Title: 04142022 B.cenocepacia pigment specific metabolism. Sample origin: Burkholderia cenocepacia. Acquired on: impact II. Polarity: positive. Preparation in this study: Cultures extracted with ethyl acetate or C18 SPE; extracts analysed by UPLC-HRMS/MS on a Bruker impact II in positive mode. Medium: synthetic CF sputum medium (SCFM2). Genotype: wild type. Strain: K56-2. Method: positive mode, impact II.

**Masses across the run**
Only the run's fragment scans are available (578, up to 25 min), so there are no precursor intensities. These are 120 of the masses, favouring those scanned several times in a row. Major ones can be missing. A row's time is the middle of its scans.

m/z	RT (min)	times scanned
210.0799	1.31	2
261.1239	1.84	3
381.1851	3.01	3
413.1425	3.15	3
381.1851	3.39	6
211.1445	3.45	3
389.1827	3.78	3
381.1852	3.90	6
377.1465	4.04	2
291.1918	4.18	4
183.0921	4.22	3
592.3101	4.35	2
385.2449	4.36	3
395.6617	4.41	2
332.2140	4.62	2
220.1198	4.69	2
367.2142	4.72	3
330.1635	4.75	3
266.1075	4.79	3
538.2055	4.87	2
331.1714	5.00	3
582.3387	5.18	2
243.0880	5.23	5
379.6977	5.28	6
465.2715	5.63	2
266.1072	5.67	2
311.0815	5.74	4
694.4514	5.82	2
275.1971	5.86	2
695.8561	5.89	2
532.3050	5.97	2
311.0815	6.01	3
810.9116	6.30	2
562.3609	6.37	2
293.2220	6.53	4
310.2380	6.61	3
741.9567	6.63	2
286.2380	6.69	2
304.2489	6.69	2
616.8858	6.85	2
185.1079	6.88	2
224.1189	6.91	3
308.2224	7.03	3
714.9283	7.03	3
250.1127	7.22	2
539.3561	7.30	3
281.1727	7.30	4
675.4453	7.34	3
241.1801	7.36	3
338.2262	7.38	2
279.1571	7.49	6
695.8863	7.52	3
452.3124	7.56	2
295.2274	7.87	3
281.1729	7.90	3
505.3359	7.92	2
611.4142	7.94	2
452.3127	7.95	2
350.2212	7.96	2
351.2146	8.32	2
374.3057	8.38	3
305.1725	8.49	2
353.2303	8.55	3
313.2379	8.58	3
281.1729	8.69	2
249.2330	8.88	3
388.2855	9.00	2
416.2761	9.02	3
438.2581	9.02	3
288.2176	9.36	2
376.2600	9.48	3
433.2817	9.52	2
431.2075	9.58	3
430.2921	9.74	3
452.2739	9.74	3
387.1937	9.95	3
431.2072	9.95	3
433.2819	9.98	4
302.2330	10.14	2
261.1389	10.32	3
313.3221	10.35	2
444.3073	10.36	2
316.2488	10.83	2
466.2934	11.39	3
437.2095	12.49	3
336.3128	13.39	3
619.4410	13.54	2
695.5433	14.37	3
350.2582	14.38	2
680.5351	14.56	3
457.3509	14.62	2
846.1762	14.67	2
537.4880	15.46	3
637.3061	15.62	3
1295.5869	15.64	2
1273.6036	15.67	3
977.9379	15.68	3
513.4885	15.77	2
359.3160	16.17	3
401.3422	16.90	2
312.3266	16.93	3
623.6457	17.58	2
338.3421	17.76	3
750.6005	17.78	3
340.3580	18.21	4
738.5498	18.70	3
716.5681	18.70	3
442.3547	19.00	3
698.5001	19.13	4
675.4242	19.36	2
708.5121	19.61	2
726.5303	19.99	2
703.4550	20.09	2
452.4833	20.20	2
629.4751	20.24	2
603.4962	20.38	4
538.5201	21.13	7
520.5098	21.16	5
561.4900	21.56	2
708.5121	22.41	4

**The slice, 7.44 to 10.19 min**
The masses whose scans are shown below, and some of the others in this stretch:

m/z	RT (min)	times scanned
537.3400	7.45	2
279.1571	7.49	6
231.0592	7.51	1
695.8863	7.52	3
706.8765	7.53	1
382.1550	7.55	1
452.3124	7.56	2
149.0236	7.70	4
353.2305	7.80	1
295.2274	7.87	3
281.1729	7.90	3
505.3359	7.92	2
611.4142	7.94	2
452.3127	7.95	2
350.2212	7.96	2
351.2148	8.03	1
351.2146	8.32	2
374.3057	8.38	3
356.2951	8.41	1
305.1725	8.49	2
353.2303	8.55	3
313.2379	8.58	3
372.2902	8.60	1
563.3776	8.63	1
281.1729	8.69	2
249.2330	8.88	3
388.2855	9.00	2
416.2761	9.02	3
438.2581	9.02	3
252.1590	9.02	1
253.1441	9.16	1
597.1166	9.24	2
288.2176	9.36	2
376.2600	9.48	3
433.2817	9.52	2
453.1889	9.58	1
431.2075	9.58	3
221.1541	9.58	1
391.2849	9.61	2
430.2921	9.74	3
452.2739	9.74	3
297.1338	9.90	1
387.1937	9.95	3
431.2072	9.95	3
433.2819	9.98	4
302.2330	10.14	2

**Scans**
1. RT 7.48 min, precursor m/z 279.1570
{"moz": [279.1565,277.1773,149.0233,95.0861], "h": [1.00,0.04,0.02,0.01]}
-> Best ion formula, uncertain: C14H24NaO4+. This scan alone may not settle the call.

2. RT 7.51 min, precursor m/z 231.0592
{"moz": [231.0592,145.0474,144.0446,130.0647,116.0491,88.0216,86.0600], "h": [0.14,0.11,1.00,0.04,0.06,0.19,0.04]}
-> Tentatively 3-(4,5-dihydro-1,3-thiazole-2-carbonyl)-1H-indole, O=C(C1=NCCS1)c1c[nH]c2ccccc12 (C12H10N2OS, [M+H]+). Estimated probability 0.56. Class: Indoles and derivatives.
Ranked candidates for C12H10N2OS [M+H]+:
  3-(4,5-dihydro-1,3-thiazole-2-carbonyl)-1H-indole, O=C(C1=NCCS1)c1c[nH]c2ccccc12: 0.56
  something else: 0.44
Fragment ions:
  88.0216 C3H6NS+
  116.0491 C8H6N+
  130.0647 C9H8N+
  144.0446 C9H6NO+ (C3H5NS lost)
  231.0592 C12H11N2OS+ precursor

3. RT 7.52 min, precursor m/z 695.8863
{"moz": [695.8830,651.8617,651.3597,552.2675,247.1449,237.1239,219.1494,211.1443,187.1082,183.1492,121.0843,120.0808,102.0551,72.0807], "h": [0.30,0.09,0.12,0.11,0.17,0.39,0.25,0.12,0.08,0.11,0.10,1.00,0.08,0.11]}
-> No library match. No formula scored well. Small ions: 120.0808 C8H10N+, 102.0551 C4H8NO2+, 72.0807 C4H10N+. Often a marker: 120.0808 (phenylalanine immonium); isomers are possible.

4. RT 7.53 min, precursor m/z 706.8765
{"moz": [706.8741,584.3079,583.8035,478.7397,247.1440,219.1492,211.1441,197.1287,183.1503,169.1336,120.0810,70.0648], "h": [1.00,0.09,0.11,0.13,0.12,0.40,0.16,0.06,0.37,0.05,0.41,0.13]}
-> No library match. No formula scored well. Small ions: 169.1336 C9H17N2O+, 120.0810 C8H10N+, 70.0648 C4H8N+. Often a marker: 120.0810 (phenylalanine immonium), 70.0648 (proline immonium); isomers are possible.

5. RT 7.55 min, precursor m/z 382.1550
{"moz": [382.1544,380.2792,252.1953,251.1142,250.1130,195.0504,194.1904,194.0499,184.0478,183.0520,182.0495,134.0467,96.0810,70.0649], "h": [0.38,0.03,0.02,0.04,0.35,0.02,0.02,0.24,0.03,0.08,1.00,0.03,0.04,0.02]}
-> Likely CSc1nc(NCC=C(C)C)c2ncn(C3OC(CO)C(O)C3O)c2n1 (C16H23N5O4S, [M+H]+). Estimated probability 0.77. Class: Purine nucleosides.
Ranked candidates for C16H23N5O4S [M+H]+:
  CSc1nc(NCC=C(C)C)c2ncn(C3OC(CO)C(O)C3O)c2n1: 0.77
  something else: 0.23
Fragment ions:
  96.0810 C6H10N+
  182.0495 C6H8N5S+
  194.0499 C7H8N5S+
  250.1130 C11H16N5S+
  382.1544 C16H24N5O4S+ precursor

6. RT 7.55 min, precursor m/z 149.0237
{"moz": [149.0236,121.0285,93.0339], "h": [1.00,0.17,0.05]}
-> The ion is C8H5O3+. Estimated probability 1.00.
Fragment ions:
  93.0339 C6H5O+ (C2O2 lost)
  121.0285 C7H5O2+ (CO lost)
  149.0236 C8H5O3+ precursor

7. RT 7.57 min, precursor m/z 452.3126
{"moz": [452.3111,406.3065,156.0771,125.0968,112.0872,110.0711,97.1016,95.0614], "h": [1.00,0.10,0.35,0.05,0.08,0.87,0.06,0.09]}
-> Likely formula C24H41N3O5 ([M+H]+, ion C24H42N3O5+). Estimated probability 0.93. Class: Carboxylic acids and derivatives.
Ranked candidates for C24H41N3O5 [M+H]+:
  O=C(O)CCCCCCCCCCCCCCCCC(=O)NC(Cc1cnc[nH]1)C(=O)O (in silico): 0.12
  O=C(CCCCCCCC1OC1CCCCCCCCO)NC(Cc1cnc[nH]1)C(=O)O (in silico): 0.04
  something else: 0.84
Fragment ions:
  95.0614 C5H7N2+
  97.1016 C7H13+
  110.0711 C5H8N3+
  112.0872 C5H10N3+
  125.0968 C8H13O+
  156.0771 C6H10N3O2+
  406.3065 C23H40N3O3+ (CH2O2 lost)
  452.3111 C24H42N3O5+ precursor

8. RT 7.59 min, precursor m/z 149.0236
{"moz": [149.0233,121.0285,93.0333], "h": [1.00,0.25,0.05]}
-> The ion is C8H5O3+. Estimated probability 1.00.
Fragment ions:
  93.0333 C6H5O+ (C2O2 lost)
  121.0285 C7H5O2+ (CO lost)
  149.0233 C8H5O3+ precursor

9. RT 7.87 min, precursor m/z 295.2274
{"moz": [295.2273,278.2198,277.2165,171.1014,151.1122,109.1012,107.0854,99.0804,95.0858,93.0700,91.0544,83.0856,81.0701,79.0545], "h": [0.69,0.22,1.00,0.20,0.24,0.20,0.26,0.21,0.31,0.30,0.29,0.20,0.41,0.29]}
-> The ion is C18H31O3+. Estimated probability 1.00.
Fragment ions:
  79.0545 C6H7+
  81.0701 C6H9+
  83.0856 C6H11+
  91.0544 C7H7+
  93.0700 C7H9+
  95.0858 C7H11+
  99.0804 C6H11O+
  107.0854 C8H11+
  109.1012 C8H13+
  151.1122 C10H15O+
  171.1014 C9H15O3+
  277.2165 C18H29O2+ (H2O lost)
  295.2273 C18H31O3+ precursor

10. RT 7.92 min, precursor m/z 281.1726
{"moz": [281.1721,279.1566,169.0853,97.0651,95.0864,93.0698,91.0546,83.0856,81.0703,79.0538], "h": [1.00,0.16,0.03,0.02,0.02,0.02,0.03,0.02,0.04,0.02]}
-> Likely formula C14H26O4 ([M+Na]+, ion C14H26NaO4+). Estimated probability 0.90.
Ranked candidates for C14H26O4 [M+Na]+:
  Tetradecanedioic acid, O=C(O)CCCCCCCCCCCCC(=O)O: 0.22
  2-hydroxyethyl 12-oxododecanoate, O=CCCCCCCCCCCC(=O)OCCO: 0.03
  12-acetyloxydodecanoic acid, CC(=O)OCCCCCCCCCCCC(=O)O: 0.03
  something else: 0.72
Fragment ions:
  79.0538 C6H7+
  81.0703 C6H9+
  83.0856 C6H11+
  91.0546 C7H7+
  93.0698 C7H9+
  95.0864 C7H11+
  97.0651 C6H9O+
  169.0853 C9H13O3+
  281.1721 C14H26NaO4+ precursor

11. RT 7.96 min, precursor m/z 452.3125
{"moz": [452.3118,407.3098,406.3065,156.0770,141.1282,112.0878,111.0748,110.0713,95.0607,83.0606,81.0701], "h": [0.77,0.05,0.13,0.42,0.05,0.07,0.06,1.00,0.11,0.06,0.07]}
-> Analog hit: FA 18:2 amide of histidine | [M+H]+ | delta +34.0055 | +H2O2. 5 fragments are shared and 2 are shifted. Ion C24H42N3O5+, neutral C24H41N3O5. Probably two hydroxyls across a double bond; the site is not known.
Fragment ions:
  81.0701 C6H9+
  83.0606 C4H7N2+
  95.0607 C5H7N2+
  110.0713 C5H8N3+
  112.0878 C5H10N3+
  156.0770 C6H10N3O2+
  406.3065 C23H40N3O3+ (CH2O2 lost)
  452.3118 C24H42N3O5+ precursor

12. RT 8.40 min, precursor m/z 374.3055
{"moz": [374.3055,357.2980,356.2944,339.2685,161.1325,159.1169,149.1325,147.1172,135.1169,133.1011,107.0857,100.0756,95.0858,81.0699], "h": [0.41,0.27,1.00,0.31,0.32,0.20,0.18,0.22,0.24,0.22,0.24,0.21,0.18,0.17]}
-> Best ion formula, uncertain: C24H40NO2+. Estimated probability 0.70.
Fragment ions:
  81.0699 C6H9+
  95.0858 C7H11+
  100.0756 C5H10NO+
  107.0857 C8H11+
  133.1011 C10H13+
  135.1169 C10H15+
  147.1172 C11H15+
  149.1325 C11H17+
  159.1169 C12H15+
  161.1325 C12H17+
  339.2685 C24H35O+ (H2O + NH3 lost)
  356.2944 C24H38NO+ (H2O lost)
  374.3055 C24H40NO2+ precursor

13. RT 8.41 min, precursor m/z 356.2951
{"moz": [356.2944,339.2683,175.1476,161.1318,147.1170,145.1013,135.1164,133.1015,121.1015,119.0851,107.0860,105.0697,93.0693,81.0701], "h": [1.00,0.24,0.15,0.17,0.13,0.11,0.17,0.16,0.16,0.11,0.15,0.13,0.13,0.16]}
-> Likely formula C24H41NO3 ([M+H-2H2O]+, ion C24H38NO+). Estimated probability 0.81. Class: Steroids and steroid derivatives.
Ranked candidates:
  CC(CCC(N)=O)C1CCC2C3CC(O)C4CC(O)CCC4(C)C3CCC12C as [M+H-2H2O]+ (in silico): 0.08
  CC(CCC(N)=O)C1CCC2C3C(O)CC4CC(O)CCC4(C)C3CCC12C as [M+H-2H2O]+: 0.04
  CC(CCC(N)=O)C1CCC2C3CC=C4CC(O)CCC4(C)C3CCC12C as [M+H-H2O]+: 0.03
  something else: 0.85
Fragment ions:
  81.0701 C6H9+
  93.0693 C7H9+
  105.0697 C8H9+
  107.0860 C8H11+
  119.0851 C9H11+
  121.1015 C9H13+
  133.1015 C10H13+
  135.1164 C10H15+
  145.1013 C11H13+
  147.1170 C11H15+
  161.1318 C12H17+
  175.1476 C13H19+
  339.2683 C24H35O+ (NH3 lost)
  356.2944 C24H38NO+ precursor

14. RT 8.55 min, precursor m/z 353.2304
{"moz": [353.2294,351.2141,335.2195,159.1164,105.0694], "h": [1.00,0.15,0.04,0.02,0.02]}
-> Best ion formula, uncertain: C18H34NaO5+.

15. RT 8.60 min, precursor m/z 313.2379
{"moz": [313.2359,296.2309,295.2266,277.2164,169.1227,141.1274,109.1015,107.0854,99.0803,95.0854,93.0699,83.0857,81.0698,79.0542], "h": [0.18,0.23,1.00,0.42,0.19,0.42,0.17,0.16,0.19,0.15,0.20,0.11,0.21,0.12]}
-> The ion is C18H33O4+. Estimated probability 1.00.
Fragment ions:
  79.0542 C6H7+
  81.0698 C6H9+
  83.0857 C6H11+
  93.0699 C7H9+
  95.0854 C7H11+
  99.0803 C6H11O+
  107.0854 C8H11+
  109.1015 C8H13+
  141.1274 C9H17O+
  169.1227 C10H17O2+
  277.2164 C18H29O2+ (2 H2O lost)
  295.2266 C18H31O3+ (H2O lost)
  313.2359 C18H33O4+ precursor

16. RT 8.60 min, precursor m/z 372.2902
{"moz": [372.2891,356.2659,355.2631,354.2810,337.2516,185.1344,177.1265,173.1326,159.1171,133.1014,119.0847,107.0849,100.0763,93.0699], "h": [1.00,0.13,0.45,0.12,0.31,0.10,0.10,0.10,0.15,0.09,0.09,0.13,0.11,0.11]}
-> The ion is C24H38NO2+. Estimated probability 0.99. Class: Steroids and steroid derivatives.
Fragment ions:
  93.0699 C7H9+
  100.0763 C5H10NO+
  107.0849 C8H11+
  119.0847 C9H11+
  133.1014 C10H13+
  159.1171 C12H15+
  173.1326 C13H17+
  177.1265 C12H17O+
  337.2516 C24H33O+ (H2O + NH3 lost)
  355.2631 C24H35O2+ (NH3 lost)
  372.2891 C24H38NO2+ precursor

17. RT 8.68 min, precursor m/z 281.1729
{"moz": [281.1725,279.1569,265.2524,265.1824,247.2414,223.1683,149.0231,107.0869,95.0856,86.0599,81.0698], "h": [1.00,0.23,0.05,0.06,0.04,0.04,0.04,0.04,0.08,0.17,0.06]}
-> The ion is C14H26NaO4+. This scan alone may not settle the call.

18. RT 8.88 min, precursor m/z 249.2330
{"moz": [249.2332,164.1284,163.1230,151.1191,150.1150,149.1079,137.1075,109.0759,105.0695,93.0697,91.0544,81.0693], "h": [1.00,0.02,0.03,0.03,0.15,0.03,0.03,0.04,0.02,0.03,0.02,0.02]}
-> Likely formula C16H28N2 ([M+H]+, ion C16H29N2+). Estimated probability 0.84.
Ranked candidates for C16H28N2 [M+H]+:
  6-methyl-2-octyl-4,5,6,7-tetrahydro-1H-benzimidazole, CCCCCCCCc1nc2c([nH]1)CC(C)CC2: 0.06
  4-methyl-2-octyl-4,5,6,7-tetrahydro-1H-benzimidazole, CCCCCCCCc1nc2c([nH]1)CCCC2C: 0.05
  something else: 0.89
Fragment ions:
  81.0693 C6H9+
  91.0544 C7H7+
  93.0697 C7H9+
  105.0695 C8H9+
  109.0759 C6H9N2+
  137.1075 C8H13N2+
  149.1079 C9H13N2+
  150.1150 C9H14N2+•
  163.1230 C10H15N2+ (C6H14 lost)
  249.2332 C16H29N2+ precursor

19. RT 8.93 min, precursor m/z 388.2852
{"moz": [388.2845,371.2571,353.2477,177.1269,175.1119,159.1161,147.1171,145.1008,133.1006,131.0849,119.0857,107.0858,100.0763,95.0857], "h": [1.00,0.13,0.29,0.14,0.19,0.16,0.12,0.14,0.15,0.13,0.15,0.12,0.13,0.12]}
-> Likely formula C24H37NO3 ([M+H]+, ion C24H38NO3+). Estimated probability 0.82. Class: Steroids and steroid derivatives.
Ranked candidates for C24H37NO3 [M+H]+:
  CC(CCC(N)=O)C1CCC2C3CC(=O)C4CC(=O)CCC4(C)C3CCC12C (in silico): 0.08
  CC(CCC(N)=O)C1CCC2C3C(=O)CC4CC(=O)CCC4(C)C3CCC12C (in silico): 0.07
  something else: 0.85
Fragment ions:
  95.0857 C7H11+
  100.0763 C5H10NO+
  107.0858 C8H11+
  119.0857 C9H11+
  131.0849 C10H11+
  133.1006 C10H13+
  145.1008 C11H13+
  147.1171 C11H15+
  159.1161 C12H15+
  175.1119 C12H15O+
  177.1269 C12H17O+
  353.2477 C24H33O2+ (H2O + NH3 lost)
  371.2571 C24H35O3+ (NH3 lost)
  388.2845 C24H38NO3+ precursor

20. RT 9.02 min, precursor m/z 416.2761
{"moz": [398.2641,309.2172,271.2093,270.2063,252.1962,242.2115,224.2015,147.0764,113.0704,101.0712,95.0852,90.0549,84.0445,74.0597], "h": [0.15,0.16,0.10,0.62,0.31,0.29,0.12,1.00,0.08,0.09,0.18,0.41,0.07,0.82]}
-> Likely formula C20H37N3O6 ([M+H]+, ion C20H38N3O6+). Estimated probability 0.99. Class: Carboxylic acids and derivatives.
Fragment ions:
  74.0597 C3H8NO+
  84.0445 C4H6NO+
  90.0549 C3H8NO2+
  95.0852 C7H11+
  101.0712 C4H9N2O+
  113.0704 C5H9N2O+
  147.0764 C5H11N2O3+
  224.2015 C14H26NO+
  242.2115 C14H28NO2+
  252.1962 C15H26NO2+
  270.2063 C15H28NO3+
  309.2172 C17H29N2O3+
  398.2641 C20H36N3O5+ (H2O lost)

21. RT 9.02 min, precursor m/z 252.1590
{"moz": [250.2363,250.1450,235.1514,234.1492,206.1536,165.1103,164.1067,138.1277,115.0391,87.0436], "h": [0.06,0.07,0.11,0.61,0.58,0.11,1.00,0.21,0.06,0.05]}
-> Likely formula C14H21NO3 ([M+H]+, ion C14H22NO3+). Estimated probability 0.99.
Fragment ions:
  87.0436 C4H7O2+
  115.0391 C5H7O3+
  138.1277 C9H16N+
  164.1067 C10H14NO+ (C4H8O2 lost)
  206.1536 C13H20NO+ (CH2O2 lost)
  234.1492 C14H20NO2+ (H2O lost)

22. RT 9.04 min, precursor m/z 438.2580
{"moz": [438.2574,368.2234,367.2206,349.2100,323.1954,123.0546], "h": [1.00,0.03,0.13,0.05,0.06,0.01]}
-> Elutes with scan 20, and the two masses fit one molecule, C20H37N3O6, as [M+H]+ there and [M+Na]+ here. That would make the ion C20H37N3NaO6+.
Fragment ions:
  123.0546 C6H7N2O+
  323.1954 C15H28N2NaO4+
  349.2100 C17H30N2NaO4+ (C3H7NO2 lost)
  367.2206 C17H32N2NaO5+ (C3H5NO lost)
  438.2574 C20H37N3NaO6+ precursor

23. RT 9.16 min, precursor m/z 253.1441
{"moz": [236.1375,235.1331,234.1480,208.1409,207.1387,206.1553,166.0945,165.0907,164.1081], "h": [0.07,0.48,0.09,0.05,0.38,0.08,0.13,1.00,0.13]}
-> The ion is C14H21O4+. Estimated probability 0.91.
Ranked candidates for C14H20O4 [M+H]+:
  5-(2,3-dimethoxy-4-methylphenyl)pentanoic acid, COc1c(C)ccc(CCCCC(=O)O)c1OC: 0.16
  something else: 0.84
Fragment ions:
  165.0907 C10H13O2+ (C4H8O2 lost)
  207.1387 C13H19O2+ (CH2O2 lost)
  235.1331 C14H19O3+ (H2O lost)

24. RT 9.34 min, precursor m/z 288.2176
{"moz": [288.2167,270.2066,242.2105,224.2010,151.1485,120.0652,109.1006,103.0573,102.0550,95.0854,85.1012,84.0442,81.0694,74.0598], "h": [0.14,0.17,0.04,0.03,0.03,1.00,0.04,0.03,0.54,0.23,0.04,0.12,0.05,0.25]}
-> The ion is C15H30NO4+. Estimated probability 1.00. Class: Carboxylic acids and derivatives.
Fragment ions:
  74.0598 C3H8NO+
  81.0694 C6H9+
  84.0442 C4H6NO+
  95.0854 C7H11+
  102.0550 C4H8NO2+
  109.1006 C8H13+
  120.0652 C4H10NO3+
  270.2066 C15H28NO3+ (H2O lost)
  288.2167 C15H30NO4+ precursor

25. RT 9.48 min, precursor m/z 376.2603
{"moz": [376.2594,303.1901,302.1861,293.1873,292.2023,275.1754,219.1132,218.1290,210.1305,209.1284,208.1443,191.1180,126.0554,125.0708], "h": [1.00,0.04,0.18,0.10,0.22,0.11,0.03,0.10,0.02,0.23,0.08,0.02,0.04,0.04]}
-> Likely CC(C)(C)C(=O)Nc1cc(NC(=O)C(C)(C)C)cc(NC(=O)C(C)(C)C)c1 (C21H33N3O3, [M+H]+). Estimated probability 0.71. Class: Benzene and substituted derivatives.
Ranked candidates for C21H33N3O3 [M+H]+:
  CC(C)(C)C(=O)Nc1cc(NC(=O)C(C)(C)C)cc(NC(=O)C(C)(C)C)c1: 0.71
  something else: 0.29
Fragment ions:
  125.0708 C6H9N2O+
  126.0554 C6H8NO2+
  191.1180 C11H15N2O+
  208.1443 C11H18N3O+
  209.1284 C11H17N2O2+
  218.1290 C12H16N3O+
  219.1132 C12H15N2O2+
  275.1754 C16H23N2O2+
  292.2023 C16H26N3O2+ (C5H8O lost)
  302.1861 C17H24N3O2+ (C4H10O lost)
  376.2594 C21H34N3O3+ precursor

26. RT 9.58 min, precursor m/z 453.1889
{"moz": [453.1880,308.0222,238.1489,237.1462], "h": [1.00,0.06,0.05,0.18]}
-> Likely formula C24H30O7 ([M+Na]+, ion C24H30NaO7+). Estimated probability 0.86. Class: Benzene and substituted derivatives. Another ion of the same compound would help confirm this.
Fragment ions:
  237.1462 C12H22NaO3+
  453.1880 C24H30NaO7+ precursor

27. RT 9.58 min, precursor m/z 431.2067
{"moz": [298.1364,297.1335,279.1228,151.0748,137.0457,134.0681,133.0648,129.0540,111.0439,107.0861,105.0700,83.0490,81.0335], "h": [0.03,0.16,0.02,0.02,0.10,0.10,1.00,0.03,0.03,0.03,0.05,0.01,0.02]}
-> Elutes with scan 26, and together they fit one molecule, C24H30O7, as [M+Na]+ there and [M+H]+ here. The ion is then C24H31O7+.
Fragment ions:
  105.0700 C8H9+
  133.0648 C9H9O+
  297.1335 C15H21O6+

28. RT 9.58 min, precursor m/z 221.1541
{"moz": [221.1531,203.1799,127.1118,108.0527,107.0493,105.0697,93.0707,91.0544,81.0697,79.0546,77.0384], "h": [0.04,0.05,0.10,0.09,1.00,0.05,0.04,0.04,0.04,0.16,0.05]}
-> Likely formula C14H20O2 ([M+H]+, ion C14H21O2+). Estimated probability 0.90.
Fragment ions:
  77.0384 C6H5+
  79.0546 C6H7+
  93.0707 C7H9+
  105.0697 C8H9+
  107.0493 C7H7O+
  127.1118 C8H15O+ (C6H6O lost)
  221.1531 C14H21O2+ precursor

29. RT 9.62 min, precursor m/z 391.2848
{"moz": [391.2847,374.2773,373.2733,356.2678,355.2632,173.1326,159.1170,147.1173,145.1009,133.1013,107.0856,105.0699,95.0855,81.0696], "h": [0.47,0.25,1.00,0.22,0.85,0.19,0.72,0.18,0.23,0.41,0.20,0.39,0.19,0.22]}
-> Likely formula C24H38O4 ([M+H]+, ion C24H39O4+). Estimated probability 0.81. Class: Steroids and steroid derivatives.
Ranked candidates for C24H38O4 [M+H]+:
  CC(CCC(=O)O)C1CCC2C3CC(=O)C4CC(O)CCC4(C)C3CCC12C: 0.09
  3beta,7beta-Dihydroxychol-5-en-24-oic Acid, CC(CCC(=O)O)C1CCC2C3C(O)C=C4CC(O)CCC4(C)C3CCC12C: 0.05
  something else: 0.86
Fragment ions:
  81.0696 C6H9+
  95.0855 C7H11+
  105.0699 C8H9+
  107.0856 C8H11+
  133.1013 C10H13+
  145.1009 C11H13+
  147.1173 C11H15+
  159.1170 C12H15+
  173.1326 C13H17+
  355.2632 C24H35O2+ (2 H2O lost)
  373.2733 C24H37O3+ (H2O lost)
  391.2847 C24H39O4+ precursor

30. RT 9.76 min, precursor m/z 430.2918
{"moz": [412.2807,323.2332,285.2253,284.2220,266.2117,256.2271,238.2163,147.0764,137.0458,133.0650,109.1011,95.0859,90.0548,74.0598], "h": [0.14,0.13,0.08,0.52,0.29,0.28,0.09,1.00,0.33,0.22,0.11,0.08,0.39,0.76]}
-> Likely formula C21H39N3O6 ([M+H]+, ion C21H40N3O6+). Estimated probability 0.98. Class: Carboxylic acids and derivatives.
Ranked candidates for C21H39N3O6 [M+H]+:
  CCCCCCCCCCCC(=O)NC(C(=O)NCC(=O)NC(C)C(=O)O)C(C)O (in silico): 0.16
  something else: 0.84
Fragment ions:
  74.0598 C3H8NO+
  90.0548 C3H8NO2+
  95.0859 C7H11+
  109.1011 C8H13+
  133.0650 C9H9O+
  147.0764 C5H11N2O3+
  238.2163 C15H28NO+
  256.2271 C15H30NO2+
  266.2117 C16H28NO2+
  284.2220 C16H30NO3+
  323.2332 C18H31N2O3+
  412.2807 C21H38N3O5+ (H2O lost)

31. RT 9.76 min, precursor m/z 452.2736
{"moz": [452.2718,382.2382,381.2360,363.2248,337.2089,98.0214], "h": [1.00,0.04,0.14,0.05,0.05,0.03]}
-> Comes out with scan 30, and the two masses fit one molecule, C21H39N3O6, as [M+H]+ there and [M+Na]+ here. The ion is then C21H39N3NaO6+.
Fragment ions:
  98.0214 C2H5NNaO2+
  337.2089 C16H30N2NaO4+
  363.2248 C18H32N2NaO4+ (C3H7NO2 lost)
  381.2360 C18H34N2NaO5+ (C3H5NO lost)
  452.2718 C21H39N3NaO6+ precursor

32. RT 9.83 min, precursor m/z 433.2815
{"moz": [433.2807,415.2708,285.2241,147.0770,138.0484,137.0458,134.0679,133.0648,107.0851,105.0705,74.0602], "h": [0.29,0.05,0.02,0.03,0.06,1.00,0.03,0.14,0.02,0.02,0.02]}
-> Best ion formula, uncertain: C23H37N4O4+. Estimated probability 0.61.
Fragment ions:
  133.0648 C9H9O+
  137.0458 C5H5N4O+
  415.2708 C23H35N4O3+ (H2O lost)
  433.2807 C23H37N4O4+ precursor

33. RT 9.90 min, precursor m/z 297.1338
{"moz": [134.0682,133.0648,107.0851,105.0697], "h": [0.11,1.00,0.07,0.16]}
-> Likely formula C15H20O6 ([M+H]+, ion C15H21O6+). Estimated probability 0.92.
Fragment ions:
  105.0697 C8H9+
  107.0851 C8H11+
  133.0648 C9H9O+

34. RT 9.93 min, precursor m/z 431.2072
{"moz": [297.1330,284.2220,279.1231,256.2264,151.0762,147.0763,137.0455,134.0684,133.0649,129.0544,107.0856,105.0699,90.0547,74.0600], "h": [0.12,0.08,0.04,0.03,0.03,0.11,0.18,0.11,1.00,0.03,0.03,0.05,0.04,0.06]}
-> Likely formula C24H30O7 ([M+H]+, ion C24H31O7+). Estimated probability 0.88. Class: Benzene and substituted derivatives.
Fragment ions:
  105.0699 C8H9+
  133.0649 C9H9O+
  137.0455 C4H9O5+
  297.1330 C15H21O6+

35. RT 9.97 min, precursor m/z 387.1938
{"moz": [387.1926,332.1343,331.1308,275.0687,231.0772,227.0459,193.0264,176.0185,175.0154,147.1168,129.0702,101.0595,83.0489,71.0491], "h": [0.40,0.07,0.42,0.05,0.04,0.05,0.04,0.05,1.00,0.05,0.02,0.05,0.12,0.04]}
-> Best ion formula, uncertain: C21H27N2O5+. This scan alone may not settle the call.

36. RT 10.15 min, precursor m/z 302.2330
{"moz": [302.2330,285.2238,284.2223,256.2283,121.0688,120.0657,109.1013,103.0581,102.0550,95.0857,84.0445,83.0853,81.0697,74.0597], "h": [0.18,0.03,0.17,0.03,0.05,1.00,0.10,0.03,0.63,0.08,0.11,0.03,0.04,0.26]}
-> Likely formula C16H31NO4 ([M+H]+, ion C16H32NO4+). Estimated probability 0.99. Class: Carboxylic acids and derivatives.
Ranked candidates for C16H31NO4 [M+H]+:
  Thr-C12:0, CCCCCCCCCCCC(=O)NC(C(=O)O)C(C)O: 0.21
  something else: 0.79
Fragment ions:
  74.0597 C3H8NO+
  81.0697 C6H9+
  84.0445 C4H6NO+
  95.0857 C7H11+
  102.0550 C4H8NO2+
  109.1013 C8H13+
  120.0657 C4H10NO3+
  284.2223 C16H30NO3+ (H2O lost)
  302.2330 C16H32NO4+ precursor

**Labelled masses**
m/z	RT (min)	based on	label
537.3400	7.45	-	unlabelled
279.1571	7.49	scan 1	tentatively C14H24NaO4+
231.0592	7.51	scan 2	tentatively 3-(4,5-dihydro-1,3-thiazole-2-carbonyl)-1H-indole, C12H10N2OS [M+H]+
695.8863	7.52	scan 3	unlabelled
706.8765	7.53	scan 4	unlabelled
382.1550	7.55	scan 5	likely CSc1nc(NCC=C(C)C)c2ncn(C3OC(CO)C(O)C3O)c2n1, C16H23N5O4S [M+H]+
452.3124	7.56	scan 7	probably C24H41N3O5 [M+H]+
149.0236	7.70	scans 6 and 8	C8H5O3+
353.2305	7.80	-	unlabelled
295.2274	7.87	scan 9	C18H31O3+
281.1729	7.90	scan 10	probably C14H26O4 [M+Na]+
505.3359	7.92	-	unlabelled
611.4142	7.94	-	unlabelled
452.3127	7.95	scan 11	probably C24H41N3O5 [M+H]+
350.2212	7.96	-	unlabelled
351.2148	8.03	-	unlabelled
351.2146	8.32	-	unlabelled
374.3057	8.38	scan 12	tentatively C24H40NO2+
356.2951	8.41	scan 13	probably C24H41NO3 [M+H-2H2O]+
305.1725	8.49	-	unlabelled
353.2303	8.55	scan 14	tentatively C18H34NaO5+
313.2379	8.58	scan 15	C18H33O4+
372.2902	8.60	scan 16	C24H38NO2+
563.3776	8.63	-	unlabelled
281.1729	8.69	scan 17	probably C14H26NaO4+
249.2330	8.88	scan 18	probably C16H28N2 [M+H]+
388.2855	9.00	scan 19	probably C24H37NO3 [M+H]+
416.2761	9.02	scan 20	probably C20H37N3O6 [M+H]+
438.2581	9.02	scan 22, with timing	probably [M+Na]+ of the molecule that gives 416.2761 (C20H37N3O6)
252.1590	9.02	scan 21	probably C14H21NO3 [M+H]+
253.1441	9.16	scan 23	C14H21O4+
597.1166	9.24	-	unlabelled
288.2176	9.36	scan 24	C15H30NO4+
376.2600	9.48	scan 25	likely CC(C)(C)C(=O)Nc1cc(NC(=O)C(C)(C)C)cc(NC(=O)C(C)(C)C)c1, C21H33N3O3 [M+H]+, usually a lab contaminant
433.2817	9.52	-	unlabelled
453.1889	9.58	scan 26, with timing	probably [M+Na]+ of the molecule that gives 431.2075 (C24H30O7)
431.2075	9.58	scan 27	probably C24H30O7 [M+H]+
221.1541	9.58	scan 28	probably C14H20O2 [M+H]+
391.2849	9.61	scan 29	probably C24H38O4 [M+H]+
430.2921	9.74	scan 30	probably C21H39N3O6 [M+H]+
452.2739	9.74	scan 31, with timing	probably [M+Na]+ of the molecule that gives 430.2921 (C21H39N3O6)
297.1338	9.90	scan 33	probably C15H20O6 [M+H]+
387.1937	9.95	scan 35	tentatively C21H27N2O5+
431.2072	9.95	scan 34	probably C24H30O7 [M+H]+
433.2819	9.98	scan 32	tentatively C23H37N4O4+
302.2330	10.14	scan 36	probably C16H31NO4 [M+H]+

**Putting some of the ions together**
- At 9.02 min, 2 masses probably come from one molecule, C20H37N3O6: 416.2761 [M+H]+ and 438.2581 [M+Na]+.
- At 9.58 min, 2 masses probably come from one molecule, C24H30O7: 431.2075 [M+H]+ and 453.1889 [M+Na]+.
- At 9.74 min, 2 masses probably come from one molecule, C21H39N3O6: 430.2921 [M+H]+ and 452.2739 [M+Na]+.